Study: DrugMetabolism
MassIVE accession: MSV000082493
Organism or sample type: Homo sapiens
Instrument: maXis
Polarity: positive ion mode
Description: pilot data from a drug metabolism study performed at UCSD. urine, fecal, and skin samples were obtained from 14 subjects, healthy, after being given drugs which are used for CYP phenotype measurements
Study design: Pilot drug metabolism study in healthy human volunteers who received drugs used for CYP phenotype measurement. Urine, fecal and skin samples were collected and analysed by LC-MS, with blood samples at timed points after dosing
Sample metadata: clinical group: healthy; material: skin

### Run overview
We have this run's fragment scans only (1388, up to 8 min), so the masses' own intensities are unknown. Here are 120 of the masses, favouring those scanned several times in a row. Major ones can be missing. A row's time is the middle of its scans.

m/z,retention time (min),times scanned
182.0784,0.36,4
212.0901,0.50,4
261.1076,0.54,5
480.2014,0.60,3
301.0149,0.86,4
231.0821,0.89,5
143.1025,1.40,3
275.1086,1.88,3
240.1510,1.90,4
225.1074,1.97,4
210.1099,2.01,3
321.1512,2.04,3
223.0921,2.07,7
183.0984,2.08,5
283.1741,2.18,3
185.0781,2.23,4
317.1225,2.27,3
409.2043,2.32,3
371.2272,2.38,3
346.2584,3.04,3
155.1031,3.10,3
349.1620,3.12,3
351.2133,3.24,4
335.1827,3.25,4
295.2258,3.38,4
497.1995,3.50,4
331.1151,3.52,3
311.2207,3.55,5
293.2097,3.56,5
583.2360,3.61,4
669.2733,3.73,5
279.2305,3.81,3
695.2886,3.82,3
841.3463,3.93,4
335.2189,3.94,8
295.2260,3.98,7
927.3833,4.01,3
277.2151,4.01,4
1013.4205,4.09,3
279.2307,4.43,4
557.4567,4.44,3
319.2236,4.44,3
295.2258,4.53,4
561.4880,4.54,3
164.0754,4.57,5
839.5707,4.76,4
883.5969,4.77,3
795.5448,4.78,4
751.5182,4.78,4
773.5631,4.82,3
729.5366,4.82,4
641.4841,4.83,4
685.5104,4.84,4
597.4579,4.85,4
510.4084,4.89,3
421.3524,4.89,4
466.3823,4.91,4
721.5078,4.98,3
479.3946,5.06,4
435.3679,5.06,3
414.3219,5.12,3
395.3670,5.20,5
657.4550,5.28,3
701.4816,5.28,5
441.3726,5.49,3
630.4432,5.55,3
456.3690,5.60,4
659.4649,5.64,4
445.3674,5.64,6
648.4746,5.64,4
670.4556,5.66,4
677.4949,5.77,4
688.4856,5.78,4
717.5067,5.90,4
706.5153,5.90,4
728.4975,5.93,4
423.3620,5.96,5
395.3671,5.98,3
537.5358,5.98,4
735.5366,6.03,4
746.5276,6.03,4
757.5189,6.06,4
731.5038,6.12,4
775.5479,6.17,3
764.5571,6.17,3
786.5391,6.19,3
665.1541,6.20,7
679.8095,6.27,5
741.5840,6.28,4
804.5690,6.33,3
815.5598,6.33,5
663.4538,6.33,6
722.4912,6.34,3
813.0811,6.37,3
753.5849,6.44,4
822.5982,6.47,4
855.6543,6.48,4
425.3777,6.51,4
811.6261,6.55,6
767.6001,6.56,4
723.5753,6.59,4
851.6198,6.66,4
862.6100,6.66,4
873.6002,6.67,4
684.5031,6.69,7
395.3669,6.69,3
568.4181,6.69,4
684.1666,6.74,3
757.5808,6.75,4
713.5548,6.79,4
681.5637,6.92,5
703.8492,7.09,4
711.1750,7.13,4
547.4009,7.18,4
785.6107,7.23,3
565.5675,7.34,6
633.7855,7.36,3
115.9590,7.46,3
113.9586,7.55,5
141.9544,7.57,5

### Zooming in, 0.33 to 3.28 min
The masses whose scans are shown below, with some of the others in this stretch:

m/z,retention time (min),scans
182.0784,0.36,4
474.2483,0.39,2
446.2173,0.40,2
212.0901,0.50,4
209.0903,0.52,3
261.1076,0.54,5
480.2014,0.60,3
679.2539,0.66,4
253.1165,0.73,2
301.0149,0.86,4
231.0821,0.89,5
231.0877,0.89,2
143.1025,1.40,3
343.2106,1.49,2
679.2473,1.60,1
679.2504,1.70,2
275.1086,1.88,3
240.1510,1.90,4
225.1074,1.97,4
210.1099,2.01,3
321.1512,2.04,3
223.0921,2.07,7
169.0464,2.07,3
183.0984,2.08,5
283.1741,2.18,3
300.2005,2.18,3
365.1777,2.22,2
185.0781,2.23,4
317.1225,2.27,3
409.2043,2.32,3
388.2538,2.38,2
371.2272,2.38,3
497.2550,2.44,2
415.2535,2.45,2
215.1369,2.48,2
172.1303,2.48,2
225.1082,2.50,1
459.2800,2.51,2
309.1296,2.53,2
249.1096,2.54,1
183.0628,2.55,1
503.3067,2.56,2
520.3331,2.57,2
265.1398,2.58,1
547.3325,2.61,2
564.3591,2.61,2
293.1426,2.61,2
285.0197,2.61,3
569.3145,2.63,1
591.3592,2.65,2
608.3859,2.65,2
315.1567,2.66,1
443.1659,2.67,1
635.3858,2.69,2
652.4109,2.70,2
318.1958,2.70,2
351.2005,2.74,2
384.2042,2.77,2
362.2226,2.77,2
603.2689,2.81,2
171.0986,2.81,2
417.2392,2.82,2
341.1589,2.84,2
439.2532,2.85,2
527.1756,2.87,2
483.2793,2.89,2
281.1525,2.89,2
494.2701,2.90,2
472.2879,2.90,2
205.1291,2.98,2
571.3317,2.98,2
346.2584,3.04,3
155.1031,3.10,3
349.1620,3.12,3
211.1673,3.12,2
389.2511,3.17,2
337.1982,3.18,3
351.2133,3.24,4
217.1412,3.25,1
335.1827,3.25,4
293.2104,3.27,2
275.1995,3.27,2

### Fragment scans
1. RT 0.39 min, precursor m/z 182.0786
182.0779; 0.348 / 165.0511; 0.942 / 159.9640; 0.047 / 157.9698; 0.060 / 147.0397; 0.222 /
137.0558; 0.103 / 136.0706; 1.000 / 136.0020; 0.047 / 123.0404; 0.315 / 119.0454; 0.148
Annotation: Tentative composition C7H13NNaO3+. This scan alone may not settle the call. Confidence 0.76.
Assigned peaks:
182.0779 C7H13NNaO3+ (precursor)
165.0511 C7H10NaO3+ (loss of NH3)
137.0558 C6H10NaO2+ (loss of CH3NO)
123.0404 C5H8NaO2+ (loss of C2H5NO)
119.0454 C6H8NaO+ (loss of CH5NO2)

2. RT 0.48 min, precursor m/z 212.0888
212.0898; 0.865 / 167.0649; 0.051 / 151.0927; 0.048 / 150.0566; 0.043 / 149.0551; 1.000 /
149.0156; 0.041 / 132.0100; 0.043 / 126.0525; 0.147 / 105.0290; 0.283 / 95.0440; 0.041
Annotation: C10H14NO4+; most likely C10H10O4 as [M+NH4]+. No structure assigned. Much of the strong signal is not assigned to this ion.

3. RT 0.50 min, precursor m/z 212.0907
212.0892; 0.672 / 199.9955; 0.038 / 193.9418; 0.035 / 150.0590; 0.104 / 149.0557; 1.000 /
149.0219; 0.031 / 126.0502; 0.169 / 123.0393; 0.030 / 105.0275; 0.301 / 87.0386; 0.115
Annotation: C10H14NO4+; most likely C10H10O4 as [M+NH4]+. No structure assigned. Much of the strong signal is not assigned to this ion.

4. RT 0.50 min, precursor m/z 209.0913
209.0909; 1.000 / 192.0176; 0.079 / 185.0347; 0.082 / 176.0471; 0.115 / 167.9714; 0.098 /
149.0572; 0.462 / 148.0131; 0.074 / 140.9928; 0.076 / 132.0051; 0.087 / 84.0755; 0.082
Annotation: Tentative composition C10H13N2O3+. This scan alone may not settle the call.

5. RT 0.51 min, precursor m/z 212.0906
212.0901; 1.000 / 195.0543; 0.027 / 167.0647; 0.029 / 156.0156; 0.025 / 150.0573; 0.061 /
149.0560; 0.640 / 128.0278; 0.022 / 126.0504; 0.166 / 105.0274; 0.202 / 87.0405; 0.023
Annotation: C10H14NO4+; most likely C10H10O4 as [M+NH4]+. No structure assigned.

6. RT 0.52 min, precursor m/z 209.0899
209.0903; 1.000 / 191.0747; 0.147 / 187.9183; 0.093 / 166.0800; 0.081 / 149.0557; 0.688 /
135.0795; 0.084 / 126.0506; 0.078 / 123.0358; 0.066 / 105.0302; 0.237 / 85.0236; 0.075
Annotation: Tentative composition C10H13N2O3+. This scan alone may not settle the call.

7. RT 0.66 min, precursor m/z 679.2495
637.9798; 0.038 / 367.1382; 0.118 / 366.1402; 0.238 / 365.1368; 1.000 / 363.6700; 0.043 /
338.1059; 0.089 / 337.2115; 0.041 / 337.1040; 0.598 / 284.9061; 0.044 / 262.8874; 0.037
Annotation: Formula candidates: C35H39N2O12+, score 0.08.

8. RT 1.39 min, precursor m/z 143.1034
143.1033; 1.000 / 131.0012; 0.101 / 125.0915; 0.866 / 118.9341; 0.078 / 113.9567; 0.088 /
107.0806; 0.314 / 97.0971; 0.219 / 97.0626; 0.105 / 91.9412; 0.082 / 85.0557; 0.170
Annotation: Tentative composition C6H16NaO2+. Another ion of the same compound would help confirm this. Confidence 0.74.
Assigned peaks:
143.1033 C6H16NaO2+ (precursor)
125.0915 C6H14NaO+ (loss of H2O)
97.0626 C4H10NaO+ (loss of C2H6O)

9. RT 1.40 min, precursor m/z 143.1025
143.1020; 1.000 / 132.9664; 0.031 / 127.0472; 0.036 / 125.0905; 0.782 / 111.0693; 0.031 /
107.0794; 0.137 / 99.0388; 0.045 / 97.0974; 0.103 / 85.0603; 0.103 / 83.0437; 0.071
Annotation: Tentative composition C6H16NaO2+. Another ion of the same compound would help confirm this.

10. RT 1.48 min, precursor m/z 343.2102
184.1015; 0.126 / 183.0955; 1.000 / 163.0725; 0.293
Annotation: Ion formula C16H32NaO6+; adduct and structure open. This scan alone may not settle the call. Much of the strong signal is not assigned to this ion.

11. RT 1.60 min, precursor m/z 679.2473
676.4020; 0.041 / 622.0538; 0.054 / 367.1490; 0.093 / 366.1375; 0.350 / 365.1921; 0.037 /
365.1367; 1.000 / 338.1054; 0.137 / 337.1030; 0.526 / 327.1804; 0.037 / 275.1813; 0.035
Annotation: Tentative composition C35H35N8O5S+. This scan alone may not settle the call. Confidence 0.65.
Candidates for C35H34N8O5S [M+H]+, with the chance of each:
[C-]#[N+]C(=Cc1cc2c(s1)-c1ccc(N(C)CCOC(=O)NCc3ccc(COc4nc(N)nc5nc[nH]c45)cc3)cc1C2(C)C)C(=O)OC: 9%
COC(=O)C(C#N)=Cc1cc2c(s1)-c1ccc(N(C)CCOC(=O)NCc3ccc(COc4nc(N)nc5nc[nH]c45)cc3)cc1C2(C)C: 4%
other: 87%

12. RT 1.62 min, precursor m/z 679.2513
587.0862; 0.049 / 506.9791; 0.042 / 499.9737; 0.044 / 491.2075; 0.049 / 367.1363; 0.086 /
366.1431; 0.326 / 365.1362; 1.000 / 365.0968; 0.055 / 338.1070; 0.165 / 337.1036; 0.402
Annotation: Tentative composition C35H35N8O5S+. This scan alone may not settle the call. Confidence 0.54.
Candidates for C35H34N8O5S [M+H]+, with the chance of each:
[C-]#[N+]C(=Cc1cc2c(s1)-c1ccc(N(C)CCOC(=O)NCc3ccc(COc4nc(N)nc5nc[nH]c45)cc3)cc1C2(C)C)C(=O)OC: 7%
COC(=O)C(C#N)=Cc1cc2c(s1)-c1ccc(N(C)CCOC(=O)NCc3ccc(COc4nc(N)nc5nc[nH]c45)cc3)cc1C2(C)C: 3%
other: 90%

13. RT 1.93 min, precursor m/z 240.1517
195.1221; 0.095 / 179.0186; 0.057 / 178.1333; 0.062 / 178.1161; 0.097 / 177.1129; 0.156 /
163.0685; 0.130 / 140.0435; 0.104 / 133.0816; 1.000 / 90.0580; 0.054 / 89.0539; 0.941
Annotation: Not annotated.

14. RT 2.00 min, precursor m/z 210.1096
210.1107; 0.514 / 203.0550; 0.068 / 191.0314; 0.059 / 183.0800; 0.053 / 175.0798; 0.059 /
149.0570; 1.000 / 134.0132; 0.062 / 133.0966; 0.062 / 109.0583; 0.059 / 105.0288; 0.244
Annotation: Tentative composition C9H17NNaO3+. This scan alone may not settle the call. Confidence 0.73.
Assigned peaks:
210.1107 C9H17NNaO3+ (precursor)
149.0570 C7H10NaO2+ (loss of C2H7NO)

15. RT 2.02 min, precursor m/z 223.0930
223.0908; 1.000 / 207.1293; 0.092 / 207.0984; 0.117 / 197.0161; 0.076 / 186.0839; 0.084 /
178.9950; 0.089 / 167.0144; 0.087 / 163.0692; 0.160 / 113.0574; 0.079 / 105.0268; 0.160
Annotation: Tentative composition C10H16NaO4+. This scan alone may not settle the call.

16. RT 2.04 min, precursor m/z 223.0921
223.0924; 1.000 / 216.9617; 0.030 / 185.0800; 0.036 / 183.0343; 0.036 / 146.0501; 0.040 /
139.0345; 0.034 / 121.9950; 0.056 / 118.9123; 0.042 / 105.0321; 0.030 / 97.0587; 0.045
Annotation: Tentative composition C10H16NaO4+. This scan alone may not settle the call.

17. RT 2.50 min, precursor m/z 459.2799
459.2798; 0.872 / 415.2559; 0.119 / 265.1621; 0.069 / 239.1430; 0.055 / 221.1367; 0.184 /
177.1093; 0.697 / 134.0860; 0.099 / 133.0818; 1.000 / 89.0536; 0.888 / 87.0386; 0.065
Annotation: Ion formula C20H43O11+; adduct and structure open. This scan alone may not settle the call. Much of the strong signal is not assigned to this ion.

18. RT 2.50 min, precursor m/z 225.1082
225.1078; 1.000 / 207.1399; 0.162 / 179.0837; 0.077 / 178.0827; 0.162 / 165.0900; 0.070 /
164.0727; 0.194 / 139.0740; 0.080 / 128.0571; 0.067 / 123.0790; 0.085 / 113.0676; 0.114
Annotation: Ion formula C10H18NaO4+; adduct and structure open. Another ion of the same compound would help confirm this.

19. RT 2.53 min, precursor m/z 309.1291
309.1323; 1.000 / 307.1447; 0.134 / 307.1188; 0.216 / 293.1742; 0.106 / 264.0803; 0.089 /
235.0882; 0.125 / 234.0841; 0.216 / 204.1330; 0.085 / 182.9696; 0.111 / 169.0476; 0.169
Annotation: Ion formula C14H22NaO6+; adduct and structure open. This scan alone may not settle the call.

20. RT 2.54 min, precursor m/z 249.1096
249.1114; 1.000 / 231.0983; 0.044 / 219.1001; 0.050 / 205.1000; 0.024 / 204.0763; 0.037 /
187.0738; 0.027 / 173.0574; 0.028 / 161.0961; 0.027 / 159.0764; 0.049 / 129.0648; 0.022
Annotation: Ion formula C14H17O4+; adduct and structure open. This scan alone may not settle the call.

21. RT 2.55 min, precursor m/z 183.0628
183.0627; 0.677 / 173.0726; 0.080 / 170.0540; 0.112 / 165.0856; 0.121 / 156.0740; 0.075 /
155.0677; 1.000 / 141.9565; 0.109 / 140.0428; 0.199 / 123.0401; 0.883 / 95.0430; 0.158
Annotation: Losses from the precursor: CO to 155.0677, C2H4O2 to 123.0401.

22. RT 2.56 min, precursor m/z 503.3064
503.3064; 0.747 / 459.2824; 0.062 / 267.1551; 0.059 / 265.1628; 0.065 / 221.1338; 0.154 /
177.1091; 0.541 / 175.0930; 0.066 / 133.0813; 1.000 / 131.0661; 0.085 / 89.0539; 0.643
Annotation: Ion formula C22H47O12+; adduct and structure open. This scan alone may not settle the call. Much of the strong signal is not assigned to this ion.

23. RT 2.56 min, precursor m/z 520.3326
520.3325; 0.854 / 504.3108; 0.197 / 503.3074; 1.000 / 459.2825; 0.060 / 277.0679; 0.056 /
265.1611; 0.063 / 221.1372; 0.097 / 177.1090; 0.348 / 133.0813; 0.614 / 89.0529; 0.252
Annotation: Tentative composition C22H50NO12+. This scan alone may not settle the call.

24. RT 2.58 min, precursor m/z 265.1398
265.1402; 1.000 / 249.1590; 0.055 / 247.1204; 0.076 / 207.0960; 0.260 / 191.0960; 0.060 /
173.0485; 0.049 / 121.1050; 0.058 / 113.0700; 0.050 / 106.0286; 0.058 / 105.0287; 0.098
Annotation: Tentative composition C13H22NaO4+. This scan alone may not settle the call.

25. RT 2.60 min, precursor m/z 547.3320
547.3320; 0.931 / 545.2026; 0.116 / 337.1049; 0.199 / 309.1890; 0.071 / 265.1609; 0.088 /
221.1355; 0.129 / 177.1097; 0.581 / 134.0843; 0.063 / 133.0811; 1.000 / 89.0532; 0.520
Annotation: Tentative composition C24H51O13+. Much of the strong signal is not assigned to this ion.

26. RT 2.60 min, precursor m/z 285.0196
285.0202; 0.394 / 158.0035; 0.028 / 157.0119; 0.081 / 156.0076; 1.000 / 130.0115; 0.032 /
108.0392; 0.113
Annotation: [M+H]+ of C10H9ClN4O2S, probably Sulfachloropyridazine, Nc1ccc(S(=O)(=O)Nc2ccc(Cl)nn2)cc1. Confidence 0.90. Class: Benzene and substituted derivatives.
Candidates for C10H9ClN4O2S [M+H]+, with the chance of each:
Sulfachloropyridazine, Nc1ccc(S(=O)(=O)Nc2ccc(Cl)nn2)cc1: 90%
Sulfaclozine, Nc1ccc(S(=O)(=O)Nc2cncc(Cl)n2)cc1: 4%
other: 6%

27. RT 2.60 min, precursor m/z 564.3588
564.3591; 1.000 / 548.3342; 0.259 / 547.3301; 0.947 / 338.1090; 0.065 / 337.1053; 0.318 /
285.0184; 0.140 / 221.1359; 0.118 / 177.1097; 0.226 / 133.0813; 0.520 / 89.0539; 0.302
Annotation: [M+NH4]+ of C24H50O13, probably dodecaethylene glycol, OCCOCCOCCOCCOCCOCCOCCOCCOCCOCCOCCOCCO.

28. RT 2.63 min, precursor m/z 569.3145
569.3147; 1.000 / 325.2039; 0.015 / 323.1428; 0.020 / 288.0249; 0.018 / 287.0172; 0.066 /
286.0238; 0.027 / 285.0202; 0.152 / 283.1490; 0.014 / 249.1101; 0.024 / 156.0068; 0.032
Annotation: Elutes with scan 27, and together they fit one molecule, C24H50O13, as [M+NH4]+ there and [M+Na]+ here. [M+Na]+ of C24H50O13, probably dodecaethylene glycol, OCCOCCOCCOCCOCCOCCOCCOCCOCCOCCOCCOCCO. Another ion of the same compound would help confirm this. Confidence 0.72.

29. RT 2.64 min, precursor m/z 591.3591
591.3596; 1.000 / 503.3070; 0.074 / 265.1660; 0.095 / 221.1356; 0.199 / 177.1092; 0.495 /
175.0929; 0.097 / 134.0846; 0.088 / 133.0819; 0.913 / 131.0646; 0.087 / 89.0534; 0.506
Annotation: Ion formula C26H55O14+; adduct and structure open. This scan alone may not settle the call. Much of the strong signal is not assigned to this ion.

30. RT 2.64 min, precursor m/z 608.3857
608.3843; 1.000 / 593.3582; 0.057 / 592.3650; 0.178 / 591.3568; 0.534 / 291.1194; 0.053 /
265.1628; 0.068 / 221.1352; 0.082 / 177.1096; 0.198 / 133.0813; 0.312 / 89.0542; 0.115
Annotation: [M+NH4]+ of C26H54O14, probably HO-PEG13-OH, OCCOCCOCCOCCOCCOCCOCCOCCOCCOCCOCCOCCOCCO. Confidence 0.79. Class: Organooxygen compounds.
Candidates for C26H54O14 [M+NH4]+, with the chance of each:
HO-PEG13-OH, OCCOCCOCCOCCOCCOCCOCCOCCOCCOCCOCCOCCOCCO: 79%
other: 21%
Assigned peaks:
608.3843 C26H58NO14+ (precursor)
591.3568 C26H55O14+ (loss of NH3)
291.1194 C16H19O5+
265.1628 C12H25O6+
221.1352 C10H21O5+
177.1096 C8H17O4+

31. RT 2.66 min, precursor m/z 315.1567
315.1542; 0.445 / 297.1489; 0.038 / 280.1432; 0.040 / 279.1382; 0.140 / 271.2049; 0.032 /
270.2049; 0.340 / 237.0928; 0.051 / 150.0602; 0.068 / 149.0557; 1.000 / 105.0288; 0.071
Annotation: Ion formula C19H23O4+; adduct and structure open. This scan alone may not settle the call. Much of the strong signal is not assigned to this ion.

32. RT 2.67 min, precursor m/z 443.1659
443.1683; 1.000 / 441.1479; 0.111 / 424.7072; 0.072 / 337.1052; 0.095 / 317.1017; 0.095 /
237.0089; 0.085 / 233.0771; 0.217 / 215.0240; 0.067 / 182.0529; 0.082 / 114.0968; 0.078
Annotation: Unknown.

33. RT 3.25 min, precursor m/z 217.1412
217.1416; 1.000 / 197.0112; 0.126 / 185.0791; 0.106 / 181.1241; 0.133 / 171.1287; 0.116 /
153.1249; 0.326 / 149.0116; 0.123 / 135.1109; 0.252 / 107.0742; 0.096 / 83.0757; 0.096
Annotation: Losses from the precursor: CH2O2 + H2O to 153.1249.

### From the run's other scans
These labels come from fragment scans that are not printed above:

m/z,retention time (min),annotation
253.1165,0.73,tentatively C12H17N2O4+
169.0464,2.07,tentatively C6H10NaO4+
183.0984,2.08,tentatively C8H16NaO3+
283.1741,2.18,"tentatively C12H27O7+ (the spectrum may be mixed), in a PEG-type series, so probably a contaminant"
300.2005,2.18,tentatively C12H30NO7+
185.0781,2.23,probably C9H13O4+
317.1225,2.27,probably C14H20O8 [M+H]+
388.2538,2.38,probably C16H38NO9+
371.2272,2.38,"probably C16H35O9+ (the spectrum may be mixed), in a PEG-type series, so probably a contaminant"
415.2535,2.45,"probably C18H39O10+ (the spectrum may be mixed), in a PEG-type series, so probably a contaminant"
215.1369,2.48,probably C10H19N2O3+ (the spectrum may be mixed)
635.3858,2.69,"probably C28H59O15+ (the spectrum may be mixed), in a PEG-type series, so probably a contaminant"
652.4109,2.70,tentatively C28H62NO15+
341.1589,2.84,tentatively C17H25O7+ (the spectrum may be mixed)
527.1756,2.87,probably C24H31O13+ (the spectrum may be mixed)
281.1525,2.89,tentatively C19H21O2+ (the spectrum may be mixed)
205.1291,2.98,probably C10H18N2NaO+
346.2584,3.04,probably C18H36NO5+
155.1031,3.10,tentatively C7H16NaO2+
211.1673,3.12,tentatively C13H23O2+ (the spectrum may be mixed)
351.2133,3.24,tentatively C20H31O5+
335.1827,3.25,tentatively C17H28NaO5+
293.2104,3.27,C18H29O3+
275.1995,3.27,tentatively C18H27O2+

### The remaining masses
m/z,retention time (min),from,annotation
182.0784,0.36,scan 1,tentatively C7H13NNaO3+
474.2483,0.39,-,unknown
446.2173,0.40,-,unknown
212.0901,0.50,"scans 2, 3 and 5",probably C10H10O4 [M+NH4]+ (the spectrum may be mixed)
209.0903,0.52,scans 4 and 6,tentatively C10H13N2O3+
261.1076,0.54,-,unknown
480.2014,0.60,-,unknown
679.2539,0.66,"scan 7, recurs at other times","unknown (perhaps background, or a peak's tail)"
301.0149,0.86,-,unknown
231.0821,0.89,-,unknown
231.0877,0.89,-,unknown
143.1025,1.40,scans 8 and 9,tentatively C6H16NaO2+
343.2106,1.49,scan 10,probably C16H32NaO6+ (the spectrum may be mixed)
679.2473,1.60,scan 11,tentatively C35H35N8O5S+
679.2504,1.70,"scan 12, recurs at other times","tentatively C35H35N8O5S+ (perhaps background, or a peak's tail)"
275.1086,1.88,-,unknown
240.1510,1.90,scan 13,unknown
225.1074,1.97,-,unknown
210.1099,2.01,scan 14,tentatively C9H17NNaO3+
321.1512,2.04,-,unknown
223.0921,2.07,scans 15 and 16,tentatively C10H16NaO4+
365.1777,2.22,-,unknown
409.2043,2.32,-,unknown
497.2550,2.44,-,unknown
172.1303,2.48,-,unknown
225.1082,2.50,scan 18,probably C10H18NaO4+
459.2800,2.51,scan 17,"probably C20H43O11+ (the spectrum may be mixed), in a PEG-type series, so probably a contaminant"
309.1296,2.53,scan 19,probably C14H22NaO6+
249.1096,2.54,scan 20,probably C14H17O4+
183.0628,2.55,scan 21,unknown
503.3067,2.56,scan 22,"probably C22H47O12+ (the spectrum may be mixed), in a PEG-type series, so probably a contaminant"
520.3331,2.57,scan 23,tentatively C22H50NO12+
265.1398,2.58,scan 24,tentatively C13H22NaO4+
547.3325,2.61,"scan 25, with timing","probably [M+H]+ of the molecule that gives 564.3591 (likely dodecaethylene glycol), usually a lab contaminant"
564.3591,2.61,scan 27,"likely dodecaethylene glycol, C24H50O13 [M+NH4]+, usually a lab contaminant"
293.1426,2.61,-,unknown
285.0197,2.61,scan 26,"likely Sulfachloropyridazine, C10H9ClN4O2S [M+H]+, often an added standard"
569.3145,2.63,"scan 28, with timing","probably [M+Na]+ of the molecule that gives 564.3591 (likely dodecaethylene glycol), usually a lab contaminant"
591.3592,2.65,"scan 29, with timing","probably [M+H]+ of the molecule that gives 608.3859 (likely HO-PEG13-OH), usually a lab contaminant"
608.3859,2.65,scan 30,"likely HO-PEG13-OH, C26H54O14 [M+NH4]+, usually a lab contaminant"
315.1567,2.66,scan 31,probably C19H23O4+ (the spectrum may be mixed)
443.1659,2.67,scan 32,unknown
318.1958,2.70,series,"probably a PEG-type polymer or detergent, in a series 44.026 Da apart in neutral mass"
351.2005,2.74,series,"probably a PEG-type polymer or detergent, in a series 44.026 Da apart in neutral mass"
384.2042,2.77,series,"probably a PEG-type polymer or detergent, in a series 44.026 Da apart in neutral mass"
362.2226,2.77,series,"probably a PEG-type polymer or detergent, in a series 44.026 Da apart in neutral mass"
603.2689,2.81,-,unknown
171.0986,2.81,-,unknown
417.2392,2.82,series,"probably a PEG-type polymer or detergent, in a series 44.026 Da apart in neutral mass"
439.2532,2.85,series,"probably a PEG-type polymer or detergent, in a series 44.026 Da apart in neutral mass"
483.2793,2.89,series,"probably a PEG-type polymer or detergent, in a series 44.026 Da apart in neutral mass"
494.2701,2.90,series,"probably a PEG-type polymer or detergent, in a series 44.026 Da apart in neutral mass"
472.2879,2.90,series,"probably a PEG-type polymer or detergent, in a series 44.026 Da apart in neutral mass"
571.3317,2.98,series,"probably a PEG-type polymer or detergent, in a series 44.026 Da apart in neutral mass"
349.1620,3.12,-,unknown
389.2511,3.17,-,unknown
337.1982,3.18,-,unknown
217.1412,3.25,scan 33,unknown

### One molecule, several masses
- At 2.61 min, 3 masses probably come from one molecule, likely dodecaethylene glycol (C24H50O13), usually a lab contaminant: 564.3591 [M+NH4]+, 547.3325 [M+H]+ and 569.3145 [M+Na]+.
- At 2.65 min, 2 masses probably come from one molecule, likely HO-PEG13-OH (C26H54O14), usually a lab contaminant: 608.3859 [M+NH4]+ and 591.3592 [M+H]+.